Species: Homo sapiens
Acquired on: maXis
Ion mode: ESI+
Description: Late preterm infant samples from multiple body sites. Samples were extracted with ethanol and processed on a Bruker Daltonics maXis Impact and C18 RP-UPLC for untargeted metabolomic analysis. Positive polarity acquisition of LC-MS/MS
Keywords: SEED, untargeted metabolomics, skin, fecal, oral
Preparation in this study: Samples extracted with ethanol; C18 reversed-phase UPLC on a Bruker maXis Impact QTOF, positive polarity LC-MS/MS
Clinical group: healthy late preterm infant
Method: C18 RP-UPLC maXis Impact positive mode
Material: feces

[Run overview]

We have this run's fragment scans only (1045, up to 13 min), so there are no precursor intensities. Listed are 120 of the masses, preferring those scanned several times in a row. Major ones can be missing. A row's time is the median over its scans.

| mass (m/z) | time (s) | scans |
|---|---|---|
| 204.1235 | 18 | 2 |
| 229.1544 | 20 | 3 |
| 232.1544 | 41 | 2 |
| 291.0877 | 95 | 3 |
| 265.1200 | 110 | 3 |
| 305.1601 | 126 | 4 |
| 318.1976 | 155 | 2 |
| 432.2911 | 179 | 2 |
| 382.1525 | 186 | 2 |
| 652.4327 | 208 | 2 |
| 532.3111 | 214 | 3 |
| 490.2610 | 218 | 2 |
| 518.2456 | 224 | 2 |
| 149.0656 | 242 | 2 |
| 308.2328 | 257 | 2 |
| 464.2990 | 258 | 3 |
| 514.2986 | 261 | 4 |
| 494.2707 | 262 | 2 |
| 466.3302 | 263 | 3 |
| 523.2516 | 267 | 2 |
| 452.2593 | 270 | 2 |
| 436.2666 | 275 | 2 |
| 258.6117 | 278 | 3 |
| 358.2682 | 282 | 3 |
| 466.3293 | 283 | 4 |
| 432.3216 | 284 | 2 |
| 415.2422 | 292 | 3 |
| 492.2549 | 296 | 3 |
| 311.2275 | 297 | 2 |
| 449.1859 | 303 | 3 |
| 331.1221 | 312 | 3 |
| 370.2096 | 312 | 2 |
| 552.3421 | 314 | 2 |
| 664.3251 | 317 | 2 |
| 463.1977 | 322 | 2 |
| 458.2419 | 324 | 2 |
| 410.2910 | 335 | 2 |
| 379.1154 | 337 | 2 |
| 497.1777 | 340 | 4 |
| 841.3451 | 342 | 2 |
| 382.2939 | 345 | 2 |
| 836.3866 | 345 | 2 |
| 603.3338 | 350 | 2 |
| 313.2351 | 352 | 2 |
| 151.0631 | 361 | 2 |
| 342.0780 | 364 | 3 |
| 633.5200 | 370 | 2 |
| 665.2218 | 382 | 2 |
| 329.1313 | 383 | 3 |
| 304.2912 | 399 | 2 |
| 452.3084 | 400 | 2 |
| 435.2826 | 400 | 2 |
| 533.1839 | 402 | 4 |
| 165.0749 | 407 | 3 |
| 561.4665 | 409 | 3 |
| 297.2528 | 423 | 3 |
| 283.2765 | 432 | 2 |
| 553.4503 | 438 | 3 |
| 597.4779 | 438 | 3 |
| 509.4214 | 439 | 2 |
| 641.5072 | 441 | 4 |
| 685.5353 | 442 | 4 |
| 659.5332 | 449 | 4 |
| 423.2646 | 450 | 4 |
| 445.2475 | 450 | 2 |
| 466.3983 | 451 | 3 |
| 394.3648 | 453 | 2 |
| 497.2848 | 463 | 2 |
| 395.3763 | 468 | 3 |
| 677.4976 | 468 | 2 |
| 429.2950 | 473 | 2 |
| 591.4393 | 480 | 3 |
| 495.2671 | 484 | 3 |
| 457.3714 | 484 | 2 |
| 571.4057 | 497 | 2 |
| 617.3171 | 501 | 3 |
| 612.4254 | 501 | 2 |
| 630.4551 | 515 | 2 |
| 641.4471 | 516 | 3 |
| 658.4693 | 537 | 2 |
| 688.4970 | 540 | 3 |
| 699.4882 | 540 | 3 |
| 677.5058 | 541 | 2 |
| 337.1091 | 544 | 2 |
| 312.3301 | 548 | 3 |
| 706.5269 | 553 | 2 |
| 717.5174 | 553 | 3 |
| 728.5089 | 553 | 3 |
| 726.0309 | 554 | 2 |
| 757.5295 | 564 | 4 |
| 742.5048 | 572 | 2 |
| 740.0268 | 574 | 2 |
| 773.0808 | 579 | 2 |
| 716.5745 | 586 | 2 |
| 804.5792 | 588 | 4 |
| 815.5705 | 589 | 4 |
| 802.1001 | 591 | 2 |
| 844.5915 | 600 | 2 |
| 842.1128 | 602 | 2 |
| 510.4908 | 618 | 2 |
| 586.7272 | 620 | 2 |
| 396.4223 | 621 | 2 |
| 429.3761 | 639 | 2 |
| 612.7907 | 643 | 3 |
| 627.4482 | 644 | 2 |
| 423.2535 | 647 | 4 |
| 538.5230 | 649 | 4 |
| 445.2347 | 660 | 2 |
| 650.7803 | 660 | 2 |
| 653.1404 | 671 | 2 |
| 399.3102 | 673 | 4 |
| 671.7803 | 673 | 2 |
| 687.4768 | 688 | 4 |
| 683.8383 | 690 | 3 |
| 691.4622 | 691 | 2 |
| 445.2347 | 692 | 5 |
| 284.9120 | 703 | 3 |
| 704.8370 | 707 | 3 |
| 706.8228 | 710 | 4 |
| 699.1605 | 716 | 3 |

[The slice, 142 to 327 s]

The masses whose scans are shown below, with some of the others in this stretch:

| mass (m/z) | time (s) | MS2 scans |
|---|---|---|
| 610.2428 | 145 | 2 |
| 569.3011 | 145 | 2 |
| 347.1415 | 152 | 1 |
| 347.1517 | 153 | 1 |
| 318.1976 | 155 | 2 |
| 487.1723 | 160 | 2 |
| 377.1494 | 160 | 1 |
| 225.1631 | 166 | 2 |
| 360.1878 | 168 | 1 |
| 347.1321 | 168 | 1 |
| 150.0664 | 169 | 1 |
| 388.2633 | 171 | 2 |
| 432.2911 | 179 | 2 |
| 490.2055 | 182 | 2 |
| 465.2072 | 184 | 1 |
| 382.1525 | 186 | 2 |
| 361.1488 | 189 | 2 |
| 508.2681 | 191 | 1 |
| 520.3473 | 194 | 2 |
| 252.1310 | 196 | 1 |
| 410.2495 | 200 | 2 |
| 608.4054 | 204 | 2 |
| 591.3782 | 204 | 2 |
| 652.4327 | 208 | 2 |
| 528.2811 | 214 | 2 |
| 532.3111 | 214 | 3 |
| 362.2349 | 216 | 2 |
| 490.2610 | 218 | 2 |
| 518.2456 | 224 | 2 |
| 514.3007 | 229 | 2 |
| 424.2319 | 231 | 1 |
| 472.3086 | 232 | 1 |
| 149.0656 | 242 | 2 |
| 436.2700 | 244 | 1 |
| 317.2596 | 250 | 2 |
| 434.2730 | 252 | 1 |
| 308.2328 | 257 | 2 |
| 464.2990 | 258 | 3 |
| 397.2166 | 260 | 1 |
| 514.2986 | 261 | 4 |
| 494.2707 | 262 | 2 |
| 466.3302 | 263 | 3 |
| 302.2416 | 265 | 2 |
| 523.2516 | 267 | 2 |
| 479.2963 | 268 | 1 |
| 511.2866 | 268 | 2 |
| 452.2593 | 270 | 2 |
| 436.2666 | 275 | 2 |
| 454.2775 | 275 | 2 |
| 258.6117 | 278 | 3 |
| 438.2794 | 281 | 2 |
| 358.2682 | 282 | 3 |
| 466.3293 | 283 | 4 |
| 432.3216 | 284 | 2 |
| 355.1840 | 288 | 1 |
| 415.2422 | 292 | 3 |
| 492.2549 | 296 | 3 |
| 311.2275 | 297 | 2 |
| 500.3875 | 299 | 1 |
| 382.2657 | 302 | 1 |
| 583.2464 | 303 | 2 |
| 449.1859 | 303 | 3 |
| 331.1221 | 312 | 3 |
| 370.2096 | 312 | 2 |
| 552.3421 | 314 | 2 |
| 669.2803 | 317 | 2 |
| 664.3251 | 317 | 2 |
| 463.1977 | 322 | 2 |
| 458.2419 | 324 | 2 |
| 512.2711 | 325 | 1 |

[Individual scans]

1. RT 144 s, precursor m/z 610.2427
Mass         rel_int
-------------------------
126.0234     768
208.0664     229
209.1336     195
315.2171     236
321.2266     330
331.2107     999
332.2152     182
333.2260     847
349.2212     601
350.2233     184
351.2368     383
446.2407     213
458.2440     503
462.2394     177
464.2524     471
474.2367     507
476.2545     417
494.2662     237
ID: Best ion formula, uncertain: C26H44NO11S2+. This ion alone may not settle the call.
Peak assignments:
209.1336 C16H17+
208.0664 C7H14NO4S+
126.0234 C2H8NO3S+

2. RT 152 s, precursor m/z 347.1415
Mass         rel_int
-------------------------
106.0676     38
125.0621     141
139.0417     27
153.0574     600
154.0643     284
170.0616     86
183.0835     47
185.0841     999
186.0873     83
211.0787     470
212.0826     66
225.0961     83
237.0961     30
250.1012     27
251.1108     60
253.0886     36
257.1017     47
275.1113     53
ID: Small ions: 125.0621 C7H9O2+. Candidate ion formulas, none certain: C18H23N2O3S+, score 0.14.

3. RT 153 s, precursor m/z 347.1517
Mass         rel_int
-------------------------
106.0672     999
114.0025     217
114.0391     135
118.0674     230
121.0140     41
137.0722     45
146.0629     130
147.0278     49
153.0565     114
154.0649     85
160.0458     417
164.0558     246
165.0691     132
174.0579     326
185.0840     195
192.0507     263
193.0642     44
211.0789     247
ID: Best ion formula, uncertain: C19H23O6+. This spectrum alone may not be enough to confirm it. Much of the strong signal is not assigned to this ion.

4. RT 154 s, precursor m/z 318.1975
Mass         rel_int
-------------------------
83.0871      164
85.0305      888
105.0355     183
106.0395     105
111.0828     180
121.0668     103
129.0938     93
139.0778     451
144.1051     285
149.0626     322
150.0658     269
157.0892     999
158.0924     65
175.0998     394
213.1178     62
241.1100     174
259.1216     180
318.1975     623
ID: Small ions: 85.0305 C4H5O2+, 83.0871 C6H11+.

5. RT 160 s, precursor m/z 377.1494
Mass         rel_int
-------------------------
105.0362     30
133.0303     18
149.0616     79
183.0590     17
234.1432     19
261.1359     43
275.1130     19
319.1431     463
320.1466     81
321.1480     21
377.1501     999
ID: Candidate ion formulas, none certain: C20H20F3N2O2+, score 0.34.

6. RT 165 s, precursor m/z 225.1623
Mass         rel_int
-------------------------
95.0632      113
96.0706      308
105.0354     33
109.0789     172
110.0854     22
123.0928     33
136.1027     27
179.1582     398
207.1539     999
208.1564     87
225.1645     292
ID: Ion formula C12H21N2O2+; adduct and structure open. This scan alone may not settle the call.

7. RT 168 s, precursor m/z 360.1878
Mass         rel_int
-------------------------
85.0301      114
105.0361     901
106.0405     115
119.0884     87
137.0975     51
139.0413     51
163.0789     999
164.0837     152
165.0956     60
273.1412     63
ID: Best ion formula, uncertain: C19H26N3O4+. This scan alone may not settle the call. Much of the strong signal is not assigned to this ion.

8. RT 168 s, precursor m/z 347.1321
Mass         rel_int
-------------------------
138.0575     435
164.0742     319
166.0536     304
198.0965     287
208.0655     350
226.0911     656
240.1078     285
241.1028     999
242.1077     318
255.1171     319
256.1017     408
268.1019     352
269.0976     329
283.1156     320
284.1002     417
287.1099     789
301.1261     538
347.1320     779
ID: Neutral losses: CH2O2 to 301.1261, C2H4O2 to 287.1099, CH2O2 + H2O to 283.1156.

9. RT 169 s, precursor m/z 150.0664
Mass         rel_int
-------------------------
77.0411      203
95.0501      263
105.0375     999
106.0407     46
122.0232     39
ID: C7H8N3O+; most likely C7H7N3O as [M+H]+. No structure assigned. Much of the strong signal is not assigned to this ion.

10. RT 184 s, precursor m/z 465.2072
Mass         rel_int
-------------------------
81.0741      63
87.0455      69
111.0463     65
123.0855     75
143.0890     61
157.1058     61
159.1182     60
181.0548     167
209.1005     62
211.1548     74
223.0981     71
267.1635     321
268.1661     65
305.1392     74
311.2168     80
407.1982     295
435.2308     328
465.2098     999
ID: Small ions: 111.0463 C6H7O2+, 87.0455 C4H7O2+.

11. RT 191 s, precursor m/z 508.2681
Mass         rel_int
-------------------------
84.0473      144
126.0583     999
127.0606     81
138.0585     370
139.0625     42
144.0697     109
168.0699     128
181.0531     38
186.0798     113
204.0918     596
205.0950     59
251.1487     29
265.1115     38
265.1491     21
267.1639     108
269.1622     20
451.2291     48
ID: Candidate ion formulas, none certain: C21H44NNaO9P+, score 0.15.

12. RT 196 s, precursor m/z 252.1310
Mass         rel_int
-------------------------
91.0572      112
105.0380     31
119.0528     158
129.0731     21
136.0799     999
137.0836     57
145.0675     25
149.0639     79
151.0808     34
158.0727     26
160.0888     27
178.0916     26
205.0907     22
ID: No annotation.

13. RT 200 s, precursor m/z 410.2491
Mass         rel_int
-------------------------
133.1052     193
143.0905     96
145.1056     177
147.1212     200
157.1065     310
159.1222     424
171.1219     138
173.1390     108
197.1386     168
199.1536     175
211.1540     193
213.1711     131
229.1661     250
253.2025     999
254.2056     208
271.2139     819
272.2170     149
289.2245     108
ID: Candidate ion formulas, none certain: C21H36N3O3S+, score 0.30.

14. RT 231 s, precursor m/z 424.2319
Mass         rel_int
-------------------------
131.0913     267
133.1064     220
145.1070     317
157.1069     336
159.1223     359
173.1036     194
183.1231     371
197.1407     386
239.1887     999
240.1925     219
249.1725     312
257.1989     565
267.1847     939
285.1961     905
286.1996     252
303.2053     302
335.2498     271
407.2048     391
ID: Neutral losses: NH3 to 407.2048. Candidate ion formulas, none certain: C21H34N3O4S+, score 0.08.

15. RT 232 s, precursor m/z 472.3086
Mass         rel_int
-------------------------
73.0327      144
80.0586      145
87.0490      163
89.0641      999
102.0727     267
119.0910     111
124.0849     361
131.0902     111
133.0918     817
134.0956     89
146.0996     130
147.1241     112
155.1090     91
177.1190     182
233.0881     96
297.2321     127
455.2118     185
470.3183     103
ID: Small ions: 155.1090 C9H15O2+, 147.1241 C5H15N4O+.

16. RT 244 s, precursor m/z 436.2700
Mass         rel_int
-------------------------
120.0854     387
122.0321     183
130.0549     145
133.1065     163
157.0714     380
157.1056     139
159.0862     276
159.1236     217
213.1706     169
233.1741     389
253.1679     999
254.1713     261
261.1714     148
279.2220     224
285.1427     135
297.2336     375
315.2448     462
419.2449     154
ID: Neutral losses: NH3 to 419.2449.

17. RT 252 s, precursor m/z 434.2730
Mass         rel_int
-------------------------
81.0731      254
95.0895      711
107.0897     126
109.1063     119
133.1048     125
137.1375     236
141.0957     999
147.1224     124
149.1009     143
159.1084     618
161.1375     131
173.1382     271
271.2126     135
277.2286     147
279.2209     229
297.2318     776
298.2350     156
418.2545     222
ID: Best ion formula, uncertain: C21H40NO8+. This spectrum alone may not be enough to confirm it. Much of the strong signal is not assigned to this ion.

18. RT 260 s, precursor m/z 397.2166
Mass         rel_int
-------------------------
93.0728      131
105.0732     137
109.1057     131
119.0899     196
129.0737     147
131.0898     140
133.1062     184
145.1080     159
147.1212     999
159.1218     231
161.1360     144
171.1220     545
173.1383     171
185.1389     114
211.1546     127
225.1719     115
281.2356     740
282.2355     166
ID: Candidate ion formulas, none certain: C20H33N2O4S+, score 0.11.

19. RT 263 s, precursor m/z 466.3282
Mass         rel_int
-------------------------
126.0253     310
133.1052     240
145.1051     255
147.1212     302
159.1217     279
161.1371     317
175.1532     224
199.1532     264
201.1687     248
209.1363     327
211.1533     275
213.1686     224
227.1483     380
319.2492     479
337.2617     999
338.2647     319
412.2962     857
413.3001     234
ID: Best ion formula, uncertain: C23H49NO6P+. This spectrum alone may not be enough to confirm it. Much of the strong signal is not assigned to this ion.

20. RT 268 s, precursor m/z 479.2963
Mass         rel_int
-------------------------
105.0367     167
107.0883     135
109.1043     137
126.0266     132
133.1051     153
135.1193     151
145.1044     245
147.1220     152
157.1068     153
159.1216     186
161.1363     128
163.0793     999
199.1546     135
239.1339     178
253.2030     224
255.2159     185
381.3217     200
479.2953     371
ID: Neutral losses: H3PO4 to 381.3217. Candidate ion formulas, none certain: C26H43N2O4S+, score 0.08.

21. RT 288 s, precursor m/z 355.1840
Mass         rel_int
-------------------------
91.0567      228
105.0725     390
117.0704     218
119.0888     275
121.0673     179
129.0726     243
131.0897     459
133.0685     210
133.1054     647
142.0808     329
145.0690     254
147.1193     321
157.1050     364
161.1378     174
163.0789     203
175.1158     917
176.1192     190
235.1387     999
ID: Candidate ion formulas, none certain: C21H27N2OS+, score 0.39.

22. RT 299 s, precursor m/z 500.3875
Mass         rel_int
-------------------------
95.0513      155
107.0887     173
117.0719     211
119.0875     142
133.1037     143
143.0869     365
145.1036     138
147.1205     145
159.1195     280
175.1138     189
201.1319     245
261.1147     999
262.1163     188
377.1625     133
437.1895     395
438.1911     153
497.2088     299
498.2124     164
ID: Small ions: 95.0513 C6H7O+.

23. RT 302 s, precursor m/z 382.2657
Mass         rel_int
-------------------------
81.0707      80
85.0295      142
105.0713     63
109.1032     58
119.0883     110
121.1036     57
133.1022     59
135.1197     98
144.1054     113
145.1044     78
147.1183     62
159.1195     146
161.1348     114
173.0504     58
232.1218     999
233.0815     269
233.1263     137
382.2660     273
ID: Small ions: 109.1032 C8H13+, 85.0295 C4H5O2+.

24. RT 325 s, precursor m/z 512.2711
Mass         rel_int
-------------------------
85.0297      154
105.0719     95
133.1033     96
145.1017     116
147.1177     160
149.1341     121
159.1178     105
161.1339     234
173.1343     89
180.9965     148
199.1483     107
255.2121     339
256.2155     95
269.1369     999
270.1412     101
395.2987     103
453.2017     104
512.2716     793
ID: Neutral losses: C3H9N to 453.2017. Small ions: 149.1341 C11H17+, 85.0297 C4H5O2+. Candidate ion formulas, none certain: C22H42NO12+, score 0.47.

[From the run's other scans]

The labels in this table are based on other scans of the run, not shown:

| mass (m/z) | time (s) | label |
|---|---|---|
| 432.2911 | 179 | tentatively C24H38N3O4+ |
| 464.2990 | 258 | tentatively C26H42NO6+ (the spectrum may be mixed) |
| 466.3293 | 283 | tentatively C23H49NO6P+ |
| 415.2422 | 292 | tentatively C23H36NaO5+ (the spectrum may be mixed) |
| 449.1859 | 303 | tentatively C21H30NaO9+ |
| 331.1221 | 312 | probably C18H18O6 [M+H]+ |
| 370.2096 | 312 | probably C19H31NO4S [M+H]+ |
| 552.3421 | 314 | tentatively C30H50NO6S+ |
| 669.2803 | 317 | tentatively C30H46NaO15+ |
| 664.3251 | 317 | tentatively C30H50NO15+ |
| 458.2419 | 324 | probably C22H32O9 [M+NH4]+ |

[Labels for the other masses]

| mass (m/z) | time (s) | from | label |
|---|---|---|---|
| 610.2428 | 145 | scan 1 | tentatively C26H44NO11S2+ |
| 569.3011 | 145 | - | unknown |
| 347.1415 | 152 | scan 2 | unknown |
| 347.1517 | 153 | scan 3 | tentatively C19H23O6+ (the spectrum may be mixed) |
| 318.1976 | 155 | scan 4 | unknown |
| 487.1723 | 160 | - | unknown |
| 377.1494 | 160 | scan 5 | unknown |
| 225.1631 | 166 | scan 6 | probably C12H21N2O2+ |
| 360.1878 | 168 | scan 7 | tentatively C19H26N3O4+ (the spectrum may be mixed) |
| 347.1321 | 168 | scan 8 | unknown |
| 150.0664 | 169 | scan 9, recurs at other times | probably C7H7N3O [M+H]+ (the spectrum may be mixed) (perhaps background, or a peak's tail) |
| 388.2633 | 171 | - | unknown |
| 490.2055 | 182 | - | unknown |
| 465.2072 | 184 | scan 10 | unknown |
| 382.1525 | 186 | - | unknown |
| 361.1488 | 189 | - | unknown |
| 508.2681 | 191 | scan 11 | unknown |
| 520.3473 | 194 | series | likely an ethoxylated polymer, one of a series with steps of C2H4O |
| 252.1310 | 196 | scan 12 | unknown |
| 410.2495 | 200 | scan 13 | unknown |
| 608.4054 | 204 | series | likely an ethoxylated polymer, one of a series with steps of C2H4O |
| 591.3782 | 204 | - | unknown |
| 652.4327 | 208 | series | likely an ethoxylated polymer, one of a series with steps of C2H4O |
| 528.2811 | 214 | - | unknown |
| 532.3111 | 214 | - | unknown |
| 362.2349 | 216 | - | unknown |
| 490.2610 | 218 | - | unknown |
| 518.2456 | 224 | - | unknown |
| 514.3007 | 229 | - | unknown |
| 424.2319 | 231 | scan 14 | unknown |
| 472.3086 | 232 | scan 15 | unknown |
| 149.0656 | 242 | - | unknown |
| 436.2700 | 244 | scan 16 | unknown |
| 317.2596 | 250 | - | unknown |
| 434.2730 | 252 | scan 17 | tentatively C21H40NO8+ (the spectrum may be mixed) |
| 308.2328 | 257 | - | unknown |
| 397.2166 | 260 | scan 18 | unknown |
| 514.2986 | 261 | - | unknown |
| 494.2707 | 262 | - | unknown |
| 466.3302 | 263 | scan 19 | tentatively C23H49NO6P+ (the spectrum may be mixed) |
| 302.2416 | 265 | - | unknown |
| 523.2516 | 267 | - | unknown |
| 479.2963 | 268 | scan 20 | unknown |
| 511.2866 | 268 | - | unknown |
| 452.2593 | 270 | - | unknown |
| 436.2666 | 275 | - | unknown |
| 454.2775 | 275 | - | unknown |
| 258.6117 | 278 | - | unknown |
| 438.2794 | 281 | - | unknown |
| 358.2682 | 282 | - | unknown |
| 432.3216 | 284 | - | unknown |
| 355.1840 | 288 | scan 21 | unknown |
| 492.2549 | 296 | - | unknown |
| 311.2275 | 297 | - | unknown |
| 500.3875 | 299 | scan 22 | unknown |
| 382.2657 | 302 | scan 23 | unknown |
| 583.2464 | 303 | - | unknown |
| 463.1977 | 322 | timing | probably [M+Na]+ of the molecule that gives 458.2419 (C22H32O9) |
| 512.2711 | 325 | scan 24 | unknown |

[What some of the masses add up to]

- At 324 s, 2 masses probably come from one molecule, C22H32O9: 458.2419 [M+NH4]+ and 463.1977 [M+Na]+.